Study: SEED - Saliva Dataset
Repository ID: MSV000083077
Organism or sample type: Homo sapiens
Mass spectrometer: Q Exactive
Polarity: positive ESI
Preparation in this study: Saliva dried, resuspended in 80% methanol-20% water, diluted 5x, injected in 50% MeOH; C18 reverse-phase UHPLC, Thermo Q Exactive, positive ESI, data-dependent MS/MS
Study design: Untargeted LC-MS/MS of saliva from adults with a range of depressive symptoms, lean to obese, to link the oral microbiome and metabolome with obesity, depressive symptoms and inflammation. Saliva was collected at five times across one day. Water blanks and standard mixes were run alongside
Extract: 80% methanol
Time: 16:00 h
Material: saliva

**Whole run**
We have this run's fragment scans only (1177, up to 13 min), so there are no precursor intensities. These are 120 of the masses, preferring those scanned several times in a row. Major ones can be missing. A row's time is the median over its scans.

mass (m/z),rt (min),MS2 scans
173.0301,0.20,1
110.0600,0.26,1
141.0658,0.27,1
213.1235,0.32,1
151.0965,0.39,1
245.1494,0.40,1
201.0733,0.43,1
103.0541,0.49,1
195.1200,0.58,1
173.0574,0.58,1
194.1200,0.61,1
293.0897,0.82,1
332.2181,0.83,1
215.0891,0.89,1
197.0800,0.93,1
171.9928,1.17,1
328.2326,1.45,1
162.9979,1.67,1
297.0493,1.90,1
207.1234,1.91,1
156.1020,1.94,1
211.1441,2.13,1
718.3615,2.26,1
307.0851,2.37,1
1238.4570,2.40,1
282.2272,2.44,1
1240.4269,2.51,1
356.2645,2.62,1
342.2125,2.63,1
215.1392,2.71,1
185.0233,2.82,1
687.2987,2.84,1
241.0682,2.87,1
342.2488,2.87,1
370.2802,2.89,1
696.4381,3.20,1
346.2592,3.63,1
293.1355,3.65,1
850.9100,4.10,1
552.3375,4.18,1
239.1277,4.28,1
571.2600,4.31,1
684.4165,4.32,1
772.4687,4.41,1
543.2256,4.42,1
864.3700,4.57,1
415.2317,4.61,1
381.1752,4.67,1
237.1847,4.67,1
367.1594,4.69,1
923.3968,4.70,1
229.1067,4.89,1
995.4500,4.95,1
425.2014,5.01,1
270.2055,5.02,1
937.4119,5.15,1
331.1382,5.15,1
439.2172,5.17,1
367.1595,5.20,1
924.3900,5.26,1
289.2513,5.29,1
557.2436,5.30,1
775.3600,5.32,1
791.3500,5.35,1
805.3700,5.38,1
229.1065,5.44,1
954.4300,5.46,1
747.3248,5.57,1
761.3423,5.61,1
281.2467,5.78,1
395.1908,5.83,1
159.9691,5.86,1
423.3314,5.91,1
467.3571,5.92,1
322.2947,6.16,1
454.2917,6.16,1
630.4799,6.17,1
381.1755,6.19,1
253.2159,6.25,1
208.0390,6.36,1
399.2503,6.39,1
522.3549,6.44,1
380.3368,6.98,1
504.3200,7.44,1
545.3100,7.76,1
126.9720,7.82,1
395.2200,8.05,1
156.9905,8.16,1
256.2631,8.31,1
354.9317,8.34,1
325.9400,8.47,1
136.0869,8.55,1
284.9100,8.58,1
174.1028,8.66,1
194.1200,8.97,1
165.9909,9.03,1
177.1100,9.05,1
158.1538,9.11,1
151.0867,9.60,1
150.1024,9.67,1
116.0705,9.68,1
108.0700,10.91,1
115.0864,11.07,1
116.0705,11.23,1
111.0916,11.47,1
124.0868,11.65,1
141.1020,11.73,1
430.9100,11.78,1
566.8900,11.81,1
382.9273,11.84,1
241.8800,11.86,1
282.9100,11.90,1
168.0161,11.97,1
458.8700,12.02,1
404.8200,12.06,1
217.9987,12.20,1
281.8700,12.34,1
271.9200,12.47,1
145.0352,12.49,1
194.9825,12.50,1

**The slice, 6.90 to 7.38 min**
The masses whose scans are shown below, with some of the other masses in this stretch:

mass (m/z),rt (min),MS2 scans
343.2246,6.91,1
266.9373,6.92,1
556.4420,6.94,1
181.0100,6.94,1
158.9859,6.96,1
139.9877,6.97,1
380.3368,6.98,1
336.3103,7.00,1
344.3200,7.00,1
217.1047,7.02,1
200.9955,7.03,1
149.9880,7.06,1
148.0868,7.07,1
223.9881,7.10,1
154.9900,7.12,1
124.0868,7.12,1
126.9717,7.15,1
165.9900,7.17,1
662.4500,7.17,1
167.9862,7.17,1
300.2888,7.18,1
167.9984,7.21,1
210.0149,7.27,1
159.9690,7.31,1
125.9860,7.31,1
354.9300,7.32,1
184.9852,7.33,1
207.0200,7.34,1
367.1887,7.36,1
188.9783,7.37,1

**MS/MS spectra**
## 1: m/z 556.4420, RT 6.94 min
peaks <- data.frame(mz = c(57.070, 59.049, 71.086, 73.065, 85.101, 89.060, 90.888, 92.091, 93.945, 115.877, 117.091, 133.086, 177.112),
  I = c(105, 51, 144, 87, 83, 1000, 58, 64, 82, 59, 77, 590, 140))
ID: [M+NH4]+ of C28H58O9; probably Octaethylene glycol monododecyl ether, CCCCCCCCCCCCOCCOCCOCCOCCOCCOCCOCCOCCO or a near isomer. Class: Organooxygen compounds.
Assigned peaks:
57.070 C4H9+
59.049 C3H7O+
71.086 C5H11+
73.065 C4H9O+
85.101 C6H13+
89.060 C4H9O2+
117.091 C6H13O2+
133.086 C6H13O3+
177.112 C8H17O4+

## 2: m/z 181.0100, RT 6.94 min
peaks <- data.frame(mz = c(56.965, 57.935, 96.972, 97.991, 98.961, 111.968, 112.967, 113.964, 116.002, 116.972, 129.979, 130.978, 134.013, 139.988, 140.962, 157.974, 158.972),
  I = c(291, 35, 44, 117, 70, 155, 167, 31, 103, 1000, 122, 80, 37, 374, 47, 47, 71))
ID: Likely inorganic or metal-containing ion.

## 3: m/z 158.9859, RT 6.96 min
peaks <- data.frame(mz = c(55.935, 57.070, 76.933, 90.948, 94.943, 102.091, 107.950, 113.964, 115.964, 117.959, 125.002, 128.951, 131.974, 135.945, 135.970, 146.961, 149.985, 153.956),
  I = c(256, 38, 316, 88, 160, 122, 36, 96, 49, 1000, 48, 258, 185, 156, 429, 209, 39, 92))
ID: Likely inorganic or metal-containing ion.

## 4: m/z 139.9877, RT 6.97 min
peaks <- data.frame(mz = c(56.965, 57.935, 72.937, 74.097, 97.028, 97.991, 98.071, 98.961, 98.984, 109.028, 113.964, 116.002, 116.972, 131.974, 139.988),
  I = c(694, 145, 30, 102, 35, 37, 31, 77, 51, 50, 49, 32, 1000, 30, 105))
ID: Likely inorganic or metal-containing ion.

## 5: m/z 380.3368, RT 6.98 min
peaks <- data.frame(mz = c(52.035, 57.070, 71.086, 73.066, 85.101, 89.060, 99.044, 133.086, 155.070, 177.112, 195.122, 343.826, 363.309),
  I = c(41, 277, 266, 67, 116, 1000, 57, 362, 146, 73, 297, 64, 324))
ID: [M+NH4]+ of C20H42O5; probably 3,6,9,12-Tetraoxatetracosan-1-ol, CCCCCCCCCCCCOCCOCCOCCOCCO or a near isomer. Class: Organooxygen compounds.
Assigned peaks:
57.070 C4H9+
71.086 C5H11+
73.066 C4H9O+
85.101 C6H13+
99.044 C5H7O2+
195.122 C8H19O5+
363.309 C20H43O5+

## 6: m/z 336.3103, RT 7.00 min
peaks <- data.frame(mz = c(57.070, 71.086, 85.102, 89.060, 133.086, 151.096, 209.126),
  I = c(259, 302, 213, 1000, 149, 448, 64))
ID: [M+NH4]+ of C18H38O4; probably Triethylene Glycol Monododecyl Ether, CCCCCCCCCCCCOCCOCCOCCO or a near isomer. Class: Organooxygen compounds.
Assigned peaks:
57.070 C4H9+
71.086 C5H11+
85.102 C6H13+
151.096 C6H15O4+

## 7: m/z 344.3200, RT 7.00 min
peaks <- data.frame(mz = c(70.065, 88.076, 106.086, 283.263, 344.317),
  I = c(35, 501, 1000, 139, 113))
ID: Low-mass fragments fit 106.086 C4H12NO2+, 88.076 C4H10NO+.

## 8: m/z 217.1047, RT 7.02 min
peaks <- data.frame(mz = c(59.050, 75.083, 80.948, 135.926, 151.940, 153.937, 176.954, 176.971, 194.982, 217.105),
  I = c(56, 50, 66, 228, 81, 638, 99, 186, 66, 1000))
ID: Likely inorganic or metal-containing ion.

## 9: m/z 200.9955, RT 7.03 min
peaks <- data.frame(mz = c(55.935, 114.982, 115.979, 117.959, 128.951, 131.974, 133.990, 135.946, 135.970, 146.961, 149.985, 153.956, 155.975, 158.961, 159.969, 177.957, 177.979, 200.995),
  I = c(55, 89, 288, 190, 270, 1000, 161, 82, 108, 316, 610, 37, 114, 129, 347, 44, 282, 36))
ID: Likely inorganic or metal-containing ion.

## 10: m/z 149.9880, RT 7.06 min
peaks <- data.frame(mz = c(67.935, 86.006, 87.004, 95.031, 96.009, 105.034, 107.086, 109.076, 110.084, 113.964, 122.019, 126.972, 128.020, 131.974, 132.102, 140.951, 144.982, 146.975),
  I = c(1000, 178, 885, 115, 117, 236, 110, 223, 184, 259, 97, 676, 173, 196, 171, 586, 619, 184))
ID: Likely inorganic or metal-containing ion. This scan alone may not settle the call.

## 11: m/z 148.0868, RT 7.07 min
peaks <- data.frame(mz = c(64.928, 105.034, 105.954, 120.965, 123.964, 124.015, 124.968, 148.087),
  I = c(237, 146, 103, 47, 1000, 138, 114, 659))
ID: The ion is C8H10N3+. This scan alone may not settle the call. Some main peaks are unassigned, so the spectrum may be mixed.

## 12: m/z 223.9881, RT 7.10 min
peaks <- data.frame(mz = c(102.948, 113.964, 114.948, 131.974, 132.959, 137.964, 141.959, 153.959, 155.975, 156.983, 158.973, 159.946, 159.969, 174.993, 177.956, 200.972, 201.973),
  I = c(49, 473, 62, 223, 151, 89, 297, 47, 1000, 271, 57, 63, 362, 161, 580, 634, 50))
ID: Likely inorganic or metal-containing ion.

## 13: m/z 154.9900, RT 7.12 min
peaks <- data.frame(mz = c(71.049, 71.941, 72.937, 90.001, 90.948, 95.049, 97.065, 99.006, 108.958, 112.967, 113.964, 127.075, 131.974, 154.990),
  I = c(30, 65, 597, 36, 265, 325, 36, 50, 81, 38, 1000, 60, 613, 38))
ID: Likely inorganic or metal-containing ion.

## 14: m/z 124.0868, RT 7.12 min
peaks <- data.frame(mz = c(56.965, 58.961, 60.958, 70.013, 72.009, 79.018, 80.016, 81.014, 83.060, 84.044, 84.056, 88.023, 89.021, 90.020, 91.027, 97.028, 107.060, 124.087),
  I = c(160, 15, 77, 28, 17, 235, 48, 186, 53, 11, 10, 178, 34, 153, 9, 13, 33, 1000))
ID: Ion formula probably C6H10N3+.

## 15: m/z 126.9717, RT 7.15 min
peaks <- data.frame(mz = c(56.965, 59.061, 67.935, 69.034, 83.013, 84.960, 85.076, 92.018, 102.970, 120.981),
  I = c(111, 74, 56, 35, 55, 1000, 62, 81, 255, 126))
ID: Likely inorganic or metal-containing ion.

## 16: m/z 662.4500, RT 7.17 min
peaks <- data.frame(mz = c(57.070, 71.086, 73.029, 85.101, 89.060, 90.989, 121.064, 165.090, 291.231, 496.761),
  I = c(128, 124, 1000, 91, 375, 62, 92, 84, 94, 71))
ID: C34H64NO11+; most likely C34H60O11 as [M+NH4]+. No structure assigned. Class: Benzene and substituted derivatives.
Assigned peaks:
57.070 C4H9+
71.086 C5H11+
73.029 C3H5O2+
85.101 C6H13+
89.060 C4H9O2+
121.064 C8H9O+
291.231 C19H31O2+
Chance of each structure for C34H60O11 [M+NH4]+:
CCCCCCCCCc1ccc(OCCOCCOCCOCCOCCOCCOCCOCCOCCOC=O)cc1 (in silico), p=0.14
CCCCCCCCCc1ccc(OCCOCCOCCOCCOCCOCCOCCOCCOCCC(=O)O)cc1, p=0.13
CCCCCCCCCc1ccc(OCCOCCOCCOCCOCCOCCOCCOCCOCC(=O)OC)cc1, p=0.05
other, p=0.68

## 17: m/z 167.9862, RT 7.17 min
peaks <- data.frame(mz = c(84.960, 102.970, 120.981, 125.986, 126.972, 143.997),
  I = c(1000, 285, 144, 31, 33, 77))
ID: Likely inorganic or metal-containing ion.

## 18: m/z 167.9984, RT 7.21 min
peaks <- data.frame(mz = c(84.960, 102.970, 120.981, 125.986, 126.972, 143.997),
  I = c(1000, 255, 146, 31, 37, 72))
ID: Likely inorganic or metal-containing ion.

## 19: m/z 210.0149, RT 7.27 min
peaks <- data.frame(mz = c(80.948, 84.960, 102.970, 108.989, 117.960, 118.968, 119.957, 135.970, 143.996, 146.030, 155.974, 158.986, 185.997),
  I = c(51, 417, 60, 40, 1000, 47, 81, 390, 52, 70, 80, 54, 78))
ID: Likely inorganic or metal-containing ion.

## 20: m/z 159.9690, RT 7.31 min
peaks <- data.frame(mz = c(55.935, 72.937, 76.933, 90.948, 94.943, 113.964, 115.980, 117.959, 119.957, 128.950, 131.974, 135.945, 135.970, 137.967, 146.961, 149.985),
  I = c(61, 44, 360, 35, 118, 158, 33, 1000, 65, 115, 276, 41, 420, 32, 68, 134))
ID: Likely inorganic or metal-containing ion.

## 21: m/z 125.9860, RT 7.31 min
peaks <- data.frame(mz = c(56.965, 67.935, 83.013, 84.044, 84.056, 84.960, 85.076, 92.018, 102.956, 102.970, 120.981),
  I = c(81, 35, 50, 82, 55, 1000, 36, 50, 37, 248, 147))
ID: Likely calcium adduct ion: CaC3H4NO2+.

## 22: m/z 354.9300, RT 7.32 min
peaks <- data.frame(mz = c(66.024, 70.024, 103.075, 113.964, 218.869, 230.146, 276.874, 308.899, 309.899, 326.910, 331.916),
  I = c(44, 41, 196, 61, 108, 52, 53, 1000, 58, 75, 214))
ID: Likely inorganic or metal-containing ion.

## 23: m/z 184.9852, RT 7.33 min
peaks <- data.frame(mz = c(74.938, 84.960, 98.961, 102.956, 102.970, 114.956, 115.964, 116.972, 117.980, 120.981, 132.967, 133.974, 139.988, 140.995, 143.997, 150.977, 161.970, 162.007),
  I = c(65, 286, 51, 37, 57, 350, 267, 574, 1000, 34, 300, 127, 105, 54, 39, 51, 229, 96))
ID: Likely inorganic or metal-containing ion.

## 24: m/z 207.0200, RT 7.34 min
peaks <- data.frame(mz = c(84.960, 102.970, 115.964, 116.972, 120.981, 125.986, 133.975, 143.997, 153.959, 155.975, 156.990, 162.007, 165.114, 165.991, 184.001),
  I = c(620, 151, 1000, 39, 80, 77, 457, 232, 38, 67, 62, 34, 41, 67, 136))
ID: Likely inorganic or metal-containing ion.

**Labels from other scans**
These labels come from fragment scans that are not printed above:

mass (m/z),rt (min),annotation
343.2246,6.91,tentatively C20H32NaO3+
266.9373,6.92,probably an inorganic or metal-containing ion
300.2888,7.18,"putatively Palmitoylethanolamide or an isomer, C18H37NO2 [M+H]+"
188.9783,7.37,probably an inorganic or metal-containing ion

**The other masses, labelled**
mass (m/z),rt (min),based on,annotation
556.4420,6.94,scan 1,"likely Octaethylene glycol monododecyl ether or an isomer, C28H58O9 [M+NH4]+, usually a lab contaminant"
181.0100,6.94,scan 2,probably an inorganic or metal-containing ion
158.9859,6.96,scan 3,probably an inorganic or metal-containing ion
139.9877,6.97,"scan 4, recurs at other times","probably an inorganic or metal-containing ion (perhaps background, or a peak's tail)"
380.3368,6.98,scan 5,"likely 3,6,9,12-Tetraoxatetracosan-1-ol or an isomer, C20H42O5 [M+NH4]+, usually a lab contaminant"
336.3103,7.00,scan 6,"likely Triethylene Glycol Monododecyl Ether or an isomer, C18H38O4 [M+NH4]+, usually a lab contaminant"
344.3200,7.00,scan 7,unassigned
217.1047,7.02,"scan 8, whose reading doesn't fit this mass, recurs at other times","unassigned (perhaps background, or a peak's tail)"
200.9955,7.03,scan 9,probably an inorganic or metal-containing ion
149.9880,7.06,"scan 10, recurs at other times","probably an inorganic or metal-containing ion (perhaps background, or a peak's tail)"
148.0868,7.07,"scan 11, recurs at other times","probably C8H10N3+ (the spectrum may be mixed) (perhaps background, or a peak's tail)"
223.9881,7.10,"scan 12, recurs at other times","probably an inorganic or metal-containing ion (perhaps background, or a peak's tail)"
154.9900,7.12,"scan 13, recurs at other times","probably an inorganic or metal-containing ion (perhaps background, or a peak's tail)"
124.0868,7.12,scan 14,tentatively C6H10N3+
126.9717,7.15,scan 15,probably an inorganic or metal-containing ion
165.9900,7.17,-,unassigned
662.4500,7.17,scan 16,probably C34H60O11 [M+NH4]+
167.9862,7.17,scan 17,probably an inorganic or metal-containing ion
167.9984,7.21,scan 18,probably an inorganic or metal-containing ion
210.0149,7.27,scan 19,probably an inorganic or metal-containing ion
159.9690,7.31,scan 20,probably an inorganic or metal-containing ion
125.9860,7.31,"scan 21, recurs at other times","probably a calcium adduct ion (perhaps background, or a peak's tail)"
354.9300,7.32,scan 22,probably an inorganic or metal-containing ion
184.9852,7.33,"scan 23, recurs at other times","probably an inorganic or metal-containing ion (perhaps background, or a peak's tail)"
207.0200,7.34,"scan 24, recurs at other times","probably an inorganic or metal-containing ion (perhaps background, or a peak's tail)"
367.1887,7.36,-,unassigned